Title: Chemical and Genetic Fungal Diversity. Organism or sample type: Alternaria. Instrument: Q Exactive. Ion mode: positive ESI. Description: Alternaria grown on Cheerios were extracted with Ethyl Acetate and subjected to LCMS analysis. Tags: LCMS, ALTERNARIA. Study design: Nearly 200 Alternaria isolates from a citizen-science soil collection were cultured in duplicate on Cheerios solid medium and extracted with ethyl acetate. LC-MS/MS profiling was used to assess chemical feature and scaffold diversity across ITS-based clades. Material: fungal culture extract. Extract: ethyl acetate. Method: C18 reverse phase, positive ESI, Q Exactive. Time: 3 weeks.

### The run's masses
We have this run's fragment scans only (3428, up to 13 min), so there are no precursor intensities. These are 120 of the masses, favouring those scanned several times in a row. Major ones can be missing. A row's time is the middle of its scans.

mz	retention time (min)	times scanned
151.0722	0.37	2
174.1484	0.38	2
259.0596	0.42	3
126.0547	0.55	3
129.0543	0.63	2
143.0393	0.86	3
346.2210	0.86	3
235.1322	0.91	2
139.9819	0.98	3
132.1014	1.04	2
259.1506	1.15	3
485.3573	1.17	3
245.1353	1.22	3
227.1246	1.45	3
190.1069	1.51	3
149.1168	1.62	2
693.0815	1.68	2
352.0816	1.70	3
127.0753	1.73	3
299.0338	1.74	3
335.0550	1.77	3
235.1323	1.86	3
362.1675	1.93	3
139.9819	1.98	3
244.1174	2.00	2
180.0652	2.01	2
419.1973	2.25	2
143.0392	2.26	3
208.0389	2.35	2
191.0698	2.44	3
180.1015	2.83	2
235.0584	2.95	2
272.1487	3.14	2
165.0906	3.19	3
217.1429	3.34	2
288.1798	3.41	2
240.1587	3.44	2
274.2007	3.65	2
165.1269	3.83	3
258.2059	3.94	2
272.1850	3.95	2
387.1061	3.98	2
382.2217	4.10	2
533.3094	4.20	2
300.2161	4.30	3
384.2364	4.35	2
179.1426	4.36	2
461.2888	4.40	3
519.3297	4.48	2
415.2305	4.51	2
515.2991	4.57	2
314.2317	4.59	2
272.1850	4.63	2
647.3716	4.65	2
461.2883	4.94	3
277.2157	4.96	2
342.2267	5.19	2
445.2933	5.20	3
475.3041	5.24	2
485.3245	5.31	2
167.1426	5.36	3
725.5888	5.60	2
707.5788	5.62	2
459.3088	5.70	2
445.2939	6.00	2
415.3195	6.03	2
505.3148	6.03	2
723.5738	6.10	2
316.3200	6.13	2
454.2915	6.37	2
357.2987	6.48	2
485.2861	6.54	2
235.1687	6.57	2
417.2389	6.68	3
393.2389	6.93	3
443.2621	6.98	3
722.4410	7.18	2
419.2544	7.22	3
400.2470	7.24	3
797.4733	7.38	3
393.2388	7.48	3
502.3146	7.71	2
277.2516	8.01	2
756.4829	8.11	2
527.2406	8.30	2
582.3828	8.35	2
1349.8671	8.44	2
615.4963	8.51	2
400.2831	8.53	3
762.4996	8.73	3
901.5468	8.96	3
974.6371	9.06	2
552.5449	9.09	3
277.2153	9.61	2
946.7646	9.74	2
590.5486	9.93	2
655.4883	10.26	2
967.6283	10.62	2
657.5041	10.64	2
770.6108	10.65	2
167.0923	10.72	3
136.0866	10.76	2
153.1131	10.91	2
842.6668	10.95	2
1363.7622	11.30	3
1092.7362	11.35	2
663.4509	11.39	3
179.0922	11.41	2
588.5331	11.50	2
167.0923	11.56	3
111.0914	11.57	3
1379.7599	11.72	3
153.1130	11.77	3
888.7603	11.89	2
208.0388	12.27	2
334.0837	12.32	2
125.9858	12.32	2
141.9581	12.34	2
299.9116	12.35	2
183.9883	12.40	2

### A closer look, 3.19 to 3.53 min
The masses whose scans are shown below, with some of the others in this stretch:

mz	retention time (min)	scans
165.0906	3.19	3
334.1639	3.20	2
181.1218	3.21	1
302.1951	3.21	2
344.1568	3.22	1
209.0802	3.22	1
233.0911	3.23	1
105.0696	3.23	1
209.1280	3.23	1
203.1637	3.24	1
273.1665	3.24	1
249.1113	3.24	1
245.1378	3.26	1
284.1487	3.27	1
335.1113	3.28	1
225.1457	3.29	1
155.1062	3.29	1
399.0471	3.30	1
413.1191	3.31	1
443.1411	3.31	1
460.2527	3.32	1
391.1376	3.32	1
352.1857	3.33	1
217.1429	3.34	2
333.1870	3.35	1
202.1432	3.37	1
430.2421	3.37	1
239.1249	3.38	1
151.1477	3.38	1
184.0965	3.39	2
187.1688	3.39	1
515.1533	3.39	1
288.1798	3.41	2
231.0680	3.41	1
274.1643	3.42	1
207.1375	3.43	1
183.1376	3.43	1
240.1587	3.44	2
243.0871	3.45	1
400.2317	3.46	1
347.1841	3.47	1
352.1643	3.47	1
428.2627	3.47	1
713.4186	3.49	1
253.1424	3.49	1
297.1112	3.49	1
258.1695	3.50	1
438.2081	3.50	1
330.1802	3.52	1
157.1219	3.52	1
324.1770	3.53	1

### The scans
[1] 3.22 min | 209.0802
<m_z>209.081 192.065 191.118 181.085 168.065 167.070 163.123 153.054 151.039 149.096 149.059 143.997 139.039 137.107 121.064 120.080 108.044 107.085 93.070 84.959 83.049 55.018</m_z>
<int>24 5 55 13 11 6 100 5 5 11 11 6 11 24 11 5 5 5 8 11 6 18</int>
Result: Ion formula probably C11H13O4+.

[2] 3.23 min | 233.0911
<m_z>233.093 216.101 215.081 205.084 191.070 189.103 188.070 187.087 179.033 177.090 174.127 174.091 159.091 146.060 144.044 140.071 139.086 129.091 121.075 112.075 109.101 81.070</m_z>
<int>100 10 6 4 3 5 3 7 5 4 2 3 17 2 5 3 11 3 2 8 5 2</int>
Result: Precursor loses H2O to 215.081, CH3NO to 188.070, CH2O2 to 187.087, C2H2O3 to 159.091. Low-mass fragments fit 159.091 C10H11N2+, 140.071 C7H10NO2+, 139.086 C7H11N2O+, 129.091 C7H13O2+, 121.075 C7H9N2+, 112.075 C6H10NO+, 109.101 C8H13+, 81.070 C6H9+. Commonly read as 159.091 (tryptophan immonium), though other structures fit.

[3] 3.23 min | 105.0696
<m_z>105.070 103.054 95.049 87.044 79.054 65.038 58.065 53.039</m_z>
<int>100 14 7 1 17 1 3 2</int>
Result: Composition C8H9+; not identified further.

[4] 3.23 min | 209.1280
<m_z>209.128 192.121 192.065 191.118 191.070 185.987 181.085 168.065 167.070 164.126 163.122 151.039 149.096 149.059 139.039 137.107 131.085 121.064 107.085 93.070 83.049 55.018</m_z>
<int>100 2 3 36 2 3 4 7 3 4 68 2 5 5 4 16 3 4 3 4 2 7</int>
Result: Composition C11H17N2O2+; not identified further. (p = 0.98).
Peaks:
  209.128: C11H17N2O2+ (precursor)
  191.118: C11H15N2O+ (loss of H2O)
  163.122: C10H15N2+ (loss of CH2O2)
  149.096: C10H13O+ (loss of CH4N2O)
  149.059: C9H9O2+ (loss of C2H8N2)
  137.107: C8H13N2+ (loss of C3H4O2)
  121.064: C8H9O+ (loss of C3H8N2O)
  93.070: C7H9+ (loss of C4H8N2O2)
  55.018: C3H3O+ (loss of C8H14N2O)

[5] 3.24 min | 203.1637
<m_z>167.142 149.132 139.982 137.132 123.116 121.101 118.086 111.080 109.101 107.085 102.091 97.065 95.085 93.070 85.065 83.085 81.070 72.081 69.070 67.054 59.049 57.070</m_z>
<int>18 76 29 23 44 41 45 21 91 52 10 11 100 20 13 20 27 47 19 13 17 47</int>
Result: C11H23O3+; most likely C11H22O3 as [M+H]+. No structure assigned. (p = 0.95).
Peaks:
  167.142: C11H19O+ (loss of 2 H2O)
  149.132: C11H17+ (loss of 3 H2O)
  137.132: C10H17+
  111.080: C7H11O+
  109.101: C8H13+
  107.085: C8H11+
  97.065: C6H9O+
  95.085: C7H11+
  93.070: C7H9+
  85.065: C5H9O+ (loss of C6H14O2)
  83.085: C6H11+ (loss of C5H12O3)
  81.070: C6H9+
  69.070: C5H9+ (loss of C6H14O3)
  67.054: C5H7+
  59.049: C3H7O+ (loss of C8H16O2)
  57.070: C4H9+ (loss of C7H14O3)

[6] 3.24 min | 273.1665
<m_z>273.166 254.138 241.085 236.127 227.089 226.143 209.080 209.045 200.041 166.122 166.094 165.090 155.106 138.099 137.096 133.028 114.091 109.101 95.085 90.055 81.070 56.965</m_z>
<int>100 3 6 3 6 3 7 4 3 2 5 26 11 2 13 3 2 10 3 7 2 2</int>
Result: Composition C12H26NaO5+; not identified further. This ion alone may not settle the call.

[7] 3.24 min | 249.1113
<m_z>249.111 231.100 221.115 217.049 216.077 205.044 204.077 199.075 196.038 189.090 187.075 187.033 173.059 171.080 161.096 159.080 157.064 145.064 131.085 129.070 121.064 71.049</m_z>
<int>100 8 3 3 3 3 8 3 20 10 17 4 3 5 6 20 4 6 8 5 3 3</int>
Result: Composition C14H17O4+; not identified further. (p = 1.00).
Peaks:
  249.111: C14H17O4+ (precursor)
  231.100: C14H15O3+ (loss of H2O)
  216.077: C13H12O3+•
  204.077: C12H12O3+•
  199.075: C13H11O2+
  189.090: C12H13O2+ (loss of C2H4O2)
  187.075: C12H11O2+ (loss of C2H6O2)
  173.059: C11H9O2+ (loss of C3H8O2)
  171.080: C12H11O+ (loss of C2H6O3)
  161.096: C11H13O+ (loss of C3H4O3)
  159.080: C11H11O+ (loss of C3H6O3)
  157.064: C11H9O+ (loss of C3H8O3)
  145.064: C10H9O+ (loss of C4H8O3)
  131.085: C10H11+ (loss of C4H6O4)
  129.070: C10H9+ (loss of C4H8O4)
  121.064: C8H9O+ (loss of C6H8O3)
  71.049: C4H7O+ (loss of C10H10O3)

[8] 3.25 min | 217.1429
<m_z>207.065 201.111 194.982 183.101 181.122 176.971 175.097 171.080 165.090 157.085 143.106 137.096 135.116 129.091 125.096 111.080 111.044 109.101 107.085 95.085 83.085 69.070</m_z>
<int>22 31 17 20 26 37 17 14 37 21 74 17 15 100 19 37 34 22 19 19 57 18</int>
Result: C11H21O4+; most likely C11H20O4 as [M+H]+. No structure assigned. (p = 1.00).
Chance of each structure for C11H20O4 [M+H]+:
  Undecanedioic acid, O=C(O)CCCCCCCCCC(=O)O (0.14)
  8-O-ethyl 1-O-methyl octanedioate, CCOC(=O)CCCCCCC(=O)OC (0.04)
  azelaic acid monoethyl ester, CCOC(=O)CCCCCCCC(=O)O (0.03)
  none of these (0.79)
Peaks:
  201.111: C10H17O4+ (loss of CH4)
  183.101: C10H15O3+
  181.122: C11H17O2+ (loss of 2 H2O)
  165.090: C10H13O2+
  157.085: C8H13O3+ (loss of C3H8O)
  143.106: C8H15O2+ (loss of C3H6O2)
  137.096: C9H13O+
  135.116: C10H15+
  129.091: C7H13O2+ (loss of C4H8O2)
  125.096: C8H13O+ (loss of C3H8O3)
  111.080: C7H11O+ (loss of C4H10O3)
  111.044: C6H7O2+
  109.101: C8H13+ (loss of C3H8O4)
  107.085: C8H11+
  95.085: C7H11+ (loss of C4H10O4)
  83.085: C6H11+ (loss of C5H10O4)
  69.070: C5H9+ (loss of C6H12O4)

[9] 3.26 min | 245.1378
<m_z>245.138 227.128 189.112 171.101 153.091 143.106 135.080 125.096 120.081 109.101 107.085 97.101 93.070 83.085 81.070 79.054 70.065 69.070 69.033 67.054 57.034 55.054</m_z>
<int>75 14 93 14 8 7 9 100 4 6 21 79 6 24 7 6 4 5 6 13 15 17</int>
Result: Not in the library, but it fragments like Diethyl 2-methyl-3-oxosuccinate (CCOC(=O)C(=O)C(C)C(=O)OCC) offset by +42.0470 = +C3H6. Likely C12H20O5, observed as [M+H]+. Treat the relationship as a lead only.
Peaks:
  245.138: C12H21O5+ (precursor)
  189.112: C9H17O4+ (loss of C3H4O)
  171.101: C9H15O3+ (loss of C3H6O2)
  153.091: C9H13O2+ (loss of C3H8O3)
  135.080: C9H11O+
  125.096: C8H13O+ (loss of C4H8O4)
  109.101: C8H13+ (loss of C4H8O5)
  107.085: C8H11+ (loss of C4H10O5)
  97.101: C7H13+ (loss of C5H8O5)
  93.070: C7H9+ (loss of C5H12O5)
  83.085: C6H11+ (loss of C6H10O5)
  81.070: C6H9+ (loss of C6H12O5)
  79.054: C6H7+ (loss of C6H14O5)
  69.070: C5H9+ (loss of C7H12O5)
  69.033: C4H5O+ (loss of C8H16O4)
  67.054: C5H7+ (loss of C7H14O5)
  57.034: C3H5O+ (loss of C9H16O4)
  55.054: C4H7+ (loss of C8H14O5)

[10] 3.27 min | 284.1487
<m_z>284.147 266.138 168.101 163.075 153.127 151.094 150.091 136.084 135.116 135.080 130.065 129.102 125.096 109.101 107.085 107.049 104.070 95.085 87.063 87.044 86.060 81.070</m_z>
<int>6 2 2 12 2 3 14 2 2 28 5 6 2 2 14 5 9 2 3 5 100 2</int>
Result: C14H22NO5+; most likely C14H21NO5 as [M+H]+. No structure assigned. (p = 0.92).
Peaks:
  284.147: C14H22NO5+ (precursor)
  163.075: C10H11O2+ (loss of C4H11NO3)
  150.091: C9H12NO+ (loss of C5H10O4)
  135.080: C9H11O+ (loss of C5H11NO4)
  130.065: C9H8N+
  107.085: C8H11+ (loss of C6H11NO5)
  107.049: C7H7O+ (loss of C7H15NO4)
  104.070: C4H10NO2+ (loss of C10H12O3)
  87.044: C4H7O2+ (loss of C10H15NO3)
  86.060: C4H8NO+ (loss of C10H14O4)

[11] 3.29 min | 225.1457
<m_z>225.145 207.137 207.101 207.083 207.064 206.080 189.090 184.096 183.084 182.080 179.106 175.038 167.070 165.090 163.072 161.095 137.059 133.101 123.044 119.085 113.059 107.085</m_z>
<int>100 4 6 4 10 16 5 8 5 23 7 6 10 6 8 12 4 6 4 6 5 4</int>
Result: Appears at about the same time as scan 5, and the two masses fit one molecule, C11H22O3, as [M+H]+ there and [M+Na]+ here. The ion is then C11H22NaO3+.

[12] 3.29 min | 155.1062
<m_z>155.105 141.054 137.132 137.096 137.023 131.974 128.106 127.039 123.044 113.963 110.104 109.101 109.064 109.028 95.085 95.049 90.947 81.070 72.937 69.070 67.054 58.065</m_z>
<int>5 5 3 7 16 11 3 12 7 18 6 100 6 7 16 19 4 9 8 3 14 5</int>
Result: Composition C9H15O2+; not identified further. This scan alone may not settle the call. (p = 0.98).
Chance of each structure for C9H14O2 [M+H]+:
  Octahydrocoumarin, trans-(-)-, O=C1CCC2CCCCC2O1 (0.06)
  CC1=C(O)C(=O)CC(C)(C)C1 (0.04)
  none of these (0.90)
Peaks:
  155.105: C9H15O2+ (precursor)
  137.096: C9H13O+ (loss of H2O)
  109.101: C8H13+ (loss of CH2O2)
  109.064: C7H9O+ (loss of C2H6O)
  95.085: C7H11+ (loss of C2H4O2)
  95.049: C6H7O+ (loss of C3H8O)
  81.070: C6H9+ (loss of C3H6O2)
  67.054: C5H7+ (loss of C4H8O2)

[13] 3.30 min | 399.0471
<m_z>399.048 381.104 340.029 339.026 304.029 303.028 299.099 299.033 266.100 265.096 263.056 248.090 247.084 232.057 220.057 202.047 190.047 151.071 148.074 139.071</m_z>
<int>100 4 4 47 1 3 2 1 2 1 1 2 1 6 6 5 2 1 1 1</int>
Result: C15H18Cl2N2NaO5+; most likely C15H18Cl2N2O5 as [M+Na]+. No structure assigned. This ion alone may not settle the call. (p = 0.71).
Peaks:
  399.048: C15H18Cl2N2NaO5+ (precursor)
  339.026: C13H14Cl2N2NaO3+ (loss of C2H4O2)
  303.028: C12H13Cl2N2O3+ (loss of C3H5NaO2)
  299.099: C14H16N2NaO4+ (loss of CH2Cl2O)
  266.100: C11H17NNaO5+ (loss of C4HCl2N)
  248.090: C11H15NNaO4+ (loss of C4H3Cl2NO)
  232.057: C10H11NNaO4+ (loss of C5H7Cl2NO)
  220.057: C9H11NNaO4+ (loss of C6H7Cl2NO)

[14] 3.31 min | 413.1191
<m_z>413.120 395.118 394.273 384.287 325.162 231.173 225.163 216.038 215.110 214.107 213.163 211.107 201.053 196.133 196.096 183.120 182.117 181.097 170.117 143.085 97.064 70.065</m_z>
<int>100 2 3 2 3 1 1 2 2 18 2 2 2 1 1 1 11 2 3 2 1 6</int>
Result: Candidate ion formulas, none certain: C18H25N2O5S2+, score 0.74; C17H21N2O10+, score 0.18. Top candidate: [M+H]+ of C18H24N2O5S2. If C18H25N2O5S2+: fragment formulas: 231.173 C16H23O+, 225.163 C17H21+, 214.107 C10H16NO4+, 213.163 C16H21+, 211.107 C10H15N2O3+, 196.133 C11H18NO2+, 196.096 C10H14NO3+, 182.117 C10H16NO2+, 181.097 C9H13N2O2+, 170.117 C9H16NO2+, 143.085 C11H11+, 97.064 C6H9O+, 70.065 C4H8N+.

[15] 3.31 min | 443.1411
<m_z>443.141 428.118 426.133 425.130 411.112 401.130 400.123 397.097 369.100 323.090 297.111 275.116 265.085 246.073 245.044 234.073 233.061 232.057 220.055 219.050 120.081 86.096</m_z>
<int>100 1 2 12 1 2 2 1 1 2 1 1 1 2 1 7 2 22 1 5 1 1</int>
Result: C20H24N2NaO8+; most likely C20H24N2O8 as [M+Na]+. No structure assigned. (p = 0.99).
Peaks:
  443.141: C20H24N2NaO8+ (precursor)
  425.130: C20H22N2NaO7+ (loss of H2O)
  401.130: C18H22N2NaO7+ (loss of C2H2O)
  323.090: C19H15O5+
  275.116: C18H15N2O+
  265.085: C17H13O3+
  246.073: C11H13NNaO4+ (loss of C9H11NO4)
  234.073: C10H13NNaO4+
  232.057: C10H11NNaO4+
  219.050: C8H11O7+
  120.081: C8H10N+

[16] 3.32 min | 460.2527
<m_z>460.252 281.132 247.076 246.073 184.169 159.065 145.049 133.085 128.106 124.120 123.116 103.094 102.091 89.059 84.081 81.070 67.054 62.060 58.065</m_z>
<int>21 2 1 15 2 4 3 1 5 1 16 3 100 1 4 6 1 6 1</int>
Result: Ion formula probably C22H38NO9+. This scan alone may not settle the call. (p = 0.77).
Peaks:
  460.252: C22H38NO9+ (precursor)
  246.073: C10H14O7+•
  159.065: C7H11O4+
  128.106: C7H14NO+
  102.091: C5H12NO+
  84.081: C5H10N+
  81.070: C6H9+
  62.060: C2H8NO+

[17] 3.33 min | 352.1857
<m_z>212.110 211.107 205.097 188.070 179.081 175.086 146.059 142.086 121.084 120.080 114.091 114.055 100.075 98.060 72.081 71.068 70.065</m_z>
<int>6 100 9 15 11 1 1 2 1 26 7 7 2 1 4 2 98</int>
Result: Ion formula probably C17H26N3O5+. (p = 0.59).
Peaks:
  211.107: C10H15N2O3+ (loss of C7H11NO2)
  205.097: C11H13N2O2+ (loss of C6H13NO3)
  188.070: C11H10NO2+ (loss of C6H16N2O3)
  179.081: C9H11N2O2+ (loss of C8H15NO3)
  120.080: C8H10N+
  114.091: C6H12NO+
  114.055: C5H8NO2+
  72.081: C4H10N+
  70.065: C4H8N+

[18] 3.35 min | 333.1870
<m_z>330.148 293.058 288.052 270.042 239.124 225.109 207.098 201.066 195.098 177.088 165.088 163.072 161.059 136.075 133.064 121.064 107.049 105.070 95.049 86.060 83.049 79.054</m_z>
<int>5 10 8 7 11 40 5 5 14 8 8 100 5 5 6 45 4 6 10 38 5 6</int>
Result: [M+H]+ of C12H24N6O5; a weak lead is COCNc1nc(N(CO)COC)nc(N(COC)COC)n1 or something close to it. This scan alone may not settle the call. (p = 0.50).
Peaks:
  239.124: C9H15N6O2+
  177.088: C7H9N6+
  165.088: C6H9N6+
  163.072: C6H7N6+
  136.075: C8H10NO+ (loss of C4H15N5O4)
  121.064: C8H9O+
  107.049: C7H7O+
  105.070: C8H9+
  95.049: C6H7O+
  86.060: C4H8NO+
  83.049: C5H7O+
  79.054: C6H7+

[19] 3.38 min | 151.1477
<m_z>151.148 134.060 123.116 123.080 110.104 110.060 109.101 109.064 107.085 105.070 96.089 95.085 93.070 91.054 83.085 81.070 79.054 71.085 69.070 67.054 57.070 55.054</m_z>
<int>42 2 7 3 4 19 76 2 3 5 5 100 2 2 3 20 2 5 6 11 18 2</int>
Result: Composition C11H19+; not identified further. (p = 1.00).
Peaks:
  151.148: C11H19+ (precursor)
  109.101: C8H13+ (loss of C3H6)
  95.085: C7H11+ (loss of C4H8)
  81.070: C6H9+ (loss of C5H10)
  71.085: C5H11+ (loss of C6H8)
  69.070: C5H9+ (loss of C6H10)
  67.054: C5H7+ (loss of C6H12)
  57.070: C4H9+ (loss of C7H10)

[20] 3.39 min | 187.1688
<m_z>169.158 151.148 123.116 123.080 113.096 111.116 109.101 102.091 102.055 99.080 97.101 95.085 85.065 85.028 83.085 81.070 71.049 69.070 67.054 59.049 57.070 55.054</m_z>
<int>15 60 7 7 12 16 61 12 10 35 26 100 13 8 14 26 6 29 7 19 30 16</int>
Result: C11H23O2+; most likely C11H22O2 as [M+H]+. No structure assigned. (p = 0.84).
Peaks:
  169.158: C11H21O+ (loss of H2O)
  151.148: C11H19+ (loss of 2 H2O)
  113.096: C7H13O+ (loss of C4H10O)
  111.116: C8H15+ (loss of C3H8O2)
  109.101: C8H13+
  99.080: C6H11O+ (loss of C5H12O)
  97.101: C7H13+ (loss of C4H10O2)
  95.085: C7H11+
  85.065: C5H9O+ (loss of C6H14O)
  83.085: C6H11+ (loss of C5H12O2)
  81.070: C6H9+
  71.049: C4H7O+ (loss of C7H16O)
  69.070: C5H9+ (loss of C6H14O2)
  67.054: C5H7+
  59.049: C3H7O+ (loss of C8H16O)
  57.070: C4H9+ (loss of C7H14O2)
  55.054: C4H7+ (loss of C7H16O2)

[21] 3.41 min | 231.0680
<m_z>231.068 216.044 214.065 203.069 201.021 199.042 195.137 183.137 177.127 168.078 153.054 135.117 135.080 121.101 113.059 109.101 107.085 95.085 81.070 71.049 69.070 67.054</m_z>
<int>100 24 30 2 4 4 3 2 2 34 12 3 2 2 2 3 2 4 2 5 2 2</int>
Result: C10H15O4S+; most likely C10H14O4S as [M+H]+. No structure assigned. (p = 0.94).
Chance of each structure for C10H14O4S [M+H]+:
  1,2,3-trimethoxy-5-methylsulfinylbenzene, COc1cc(S(C)=O)cc(OC)c1OC (0.14)
  COc1cc(OC)c([S+](C)[O-])cc1OC (in silico) (0.09)
  COc1cc([S+](C)[O-])c(C)c(O)c1OC (in silico) (0.03)
  none of these (0.74)
Peaks:
  231.068: C10H15O4S+ (precursor)
  216.044: C9H12O4S+•
  214.065: C10H14O3S+•
  201.021: C8H9O4S+ (loss of C2H6)
  199.042: C9H11O3S+ (loss of CH4O)
  168.078: C9H12O3+•
  153.054: C8H9O3+ (loss of C2H6OS)
  135.117: C10H15+ (loss of O4S)
  135.080: C9H11O+ (loss of CH4O3S)
  113.059: C6H9O2+ (loss of C4H6O2S)
  109.101: C8H13+ (loss of C2H2O4S)
  107.085: C8H11+ (loss of C2H4O4S)
  95.085: C7H11+ (loss of C3H4O4S)
  81.070: C6H9+ (loss of C4H6O4S)
  71.049: C4H7O+ (loss of C6H8O3S)
  69.070: C5H9+ (loss of C5H6O4S)
  67.054: C5H7+ (loss of C5H8O4S)

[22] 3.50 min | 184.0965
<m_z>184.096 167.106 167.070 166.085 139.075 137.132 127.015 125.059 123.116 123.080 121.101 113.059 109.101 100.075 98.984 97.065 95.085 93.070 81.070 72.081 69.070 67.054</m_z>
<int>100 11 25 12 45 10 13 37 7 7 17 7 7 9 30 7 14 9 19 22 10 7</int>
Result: C9H14NO3+; most likely C9H13NO3 as [M+H]+. No structure assigned. (p = 0.88).
Chance of each structure for C9H13NO3 [M+H]+:
  3-Aipta, CC(=O)C1=C(O)C(C(C)C)NC1=O (0.19)
  none of these (0.81)
Peaks:
  184.096: C9H14NO3+ (precursor)
  167.070: C9H11O3+ (loss of NH3)
  166.085: C9H12NO2+ (loss of H2O)
  139.075: C8H11O2+ (loss of CH3NO)
  125.059: C7H9O2+ (loss of C2H5NO)
  123.080: C8H11O+ (loss of CH3NO2)
  113.059: C6H9O2+ (loss of C3H5NO)
  109.101: C8H13+ (loss of CHNO3)
  100.075: C5H10NO+ (loss of C4H4O2)
  97.065: C6H9O+ (loss of C3H5NO2)
  95.085: C7H11+ (loss of C2H3NO3)
  93.070: C7H9+ (loss of C2H5NO3)
  81.070: C6H9+ (loss of C3H5NO3)
  72.081: C4H10N+ (loss of C5H4O3)
  69.070: C5H9+ (loss of C4H5NO3)
  67.054: C5H7+ (loss of C4H7NO3)

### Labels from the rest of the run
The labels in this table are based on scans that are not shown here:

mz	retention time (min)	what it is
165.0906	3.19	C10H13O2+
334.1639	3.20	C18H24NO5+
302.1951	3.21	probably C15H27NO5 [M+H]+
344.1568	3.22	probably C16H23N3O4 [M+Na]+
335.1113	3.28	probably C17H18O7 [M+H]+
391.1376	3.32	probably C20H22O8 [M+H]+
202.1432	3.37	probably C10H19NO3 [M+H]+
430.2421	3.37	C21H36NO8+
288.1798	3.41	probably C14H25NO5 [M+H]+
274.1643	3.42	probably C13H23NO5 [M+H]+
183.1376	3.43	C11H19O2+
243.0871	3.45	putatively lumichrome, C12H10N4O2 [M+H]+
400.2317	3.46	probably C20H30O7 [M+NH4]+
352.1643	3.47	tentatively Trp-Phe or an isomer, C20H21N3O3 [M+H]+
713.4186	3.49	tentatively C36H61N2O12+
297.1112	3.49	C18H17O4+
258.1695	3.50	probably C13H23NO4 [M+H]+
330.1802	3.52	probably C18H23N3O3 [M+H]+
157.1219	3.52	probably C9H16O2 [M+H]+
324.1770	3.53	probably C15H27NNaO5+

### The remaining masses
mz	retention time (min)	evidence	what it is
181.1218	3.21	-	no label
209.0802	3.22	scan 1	tentatively C11H13O4+
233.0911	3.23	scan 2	no label
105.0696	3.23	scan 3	probably C8H9+
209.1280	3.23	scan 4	C11H17N2O2+
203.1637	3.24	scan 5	probably C11H22O3 [M+H]+
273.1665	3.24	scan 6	probably C12H26NaO5+
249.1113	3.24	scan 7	C14H17O4+
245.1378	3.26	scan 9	probably C12H20O5 [M+H]+
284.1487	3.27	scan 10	probably C14H21NO5 [M+H]+
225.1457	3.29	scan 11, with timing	probably [M+Na]+ of the molecule that gives 203.1637 (C11H22O3)
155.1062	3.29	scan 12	probably C9H15O2+
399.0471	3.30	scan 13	probably C15H18Cl2N2O5 [M+Na]+
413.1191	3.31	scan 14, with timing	probably [M+Na]+ of the molecule that gives 391.1376 (C20H22O8)
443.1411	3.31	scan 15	probably C20H24N2O8 [M+Na]+
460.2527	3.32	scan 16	tentatively C22H38NO9+
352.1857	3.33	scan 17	tentatively C17H26N3O5+
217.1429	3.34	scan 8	probably C11H20O4 [M+H]+
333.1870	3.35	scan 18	tentatively COCNc1nc(N(CO)COC)nc(N(COC)COC)n1 or an isomer, C12H24N6O5 [M+H]+, usually a lab contaminant
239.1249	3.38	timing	probably [M+Na]+ of the molecule that gives 217.1429 (C11H20O4)
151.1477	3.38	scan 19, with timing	probably [M+H-2H2O]+ of the molecule that gives 187.1688 (C11H22O2)
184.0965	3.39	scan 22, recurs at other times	probably C9H13NO3 [M+H]+ (perhaps background, or a peak's tail)
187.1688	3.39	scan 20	probably C11H22O2 [M+H]+
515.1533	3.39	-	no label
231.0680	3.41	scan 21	probably C10H14O4S [M+H]+
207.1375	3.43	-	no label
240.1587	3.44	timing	probably [M+H-H2O]+ of the molecule that gives 258.1695 (C13H23NO4)
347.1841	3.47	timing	probably [M+H-2H2O]+ of the molecule that gives 400.2317 (C20H30O7)
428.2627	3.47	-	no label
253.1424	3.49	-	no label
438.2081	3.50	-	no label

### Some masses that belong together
- At 3.24 min, 2 masses probably come from one molecule, C11H22O3: 203.1637 [M+H]+ and 225.1457 [M+Na]+.
- At 3.32 min, 2 masses probably come from one molecule, C20H22O8: 391.1376 [M+H]+ and 413.1191 [M+Na]+.
- At 3.34 min, 2 masses probably come from one molecule, C11H20O4: 217.1429 [M+H]+ and 239.1249 [M+Na]+.
- At 3.39 min, 2 masses probably come from one molecule, C11H22O2: 187.1688 [M+H]+ and 151.1477 [M+H-2H2O]+.
- At 3.46 min, 2 masses probably come from one molecule, C20H30O7: 400.2317 [M+NH4]+ and 347.1841 [M+H-2H2O]+.
- At 3.50 min, 2 masses probably come from one molecule, C13H23NO4: 258.1695 [M+H]+ and 240.1587 [M+H-H2O]+.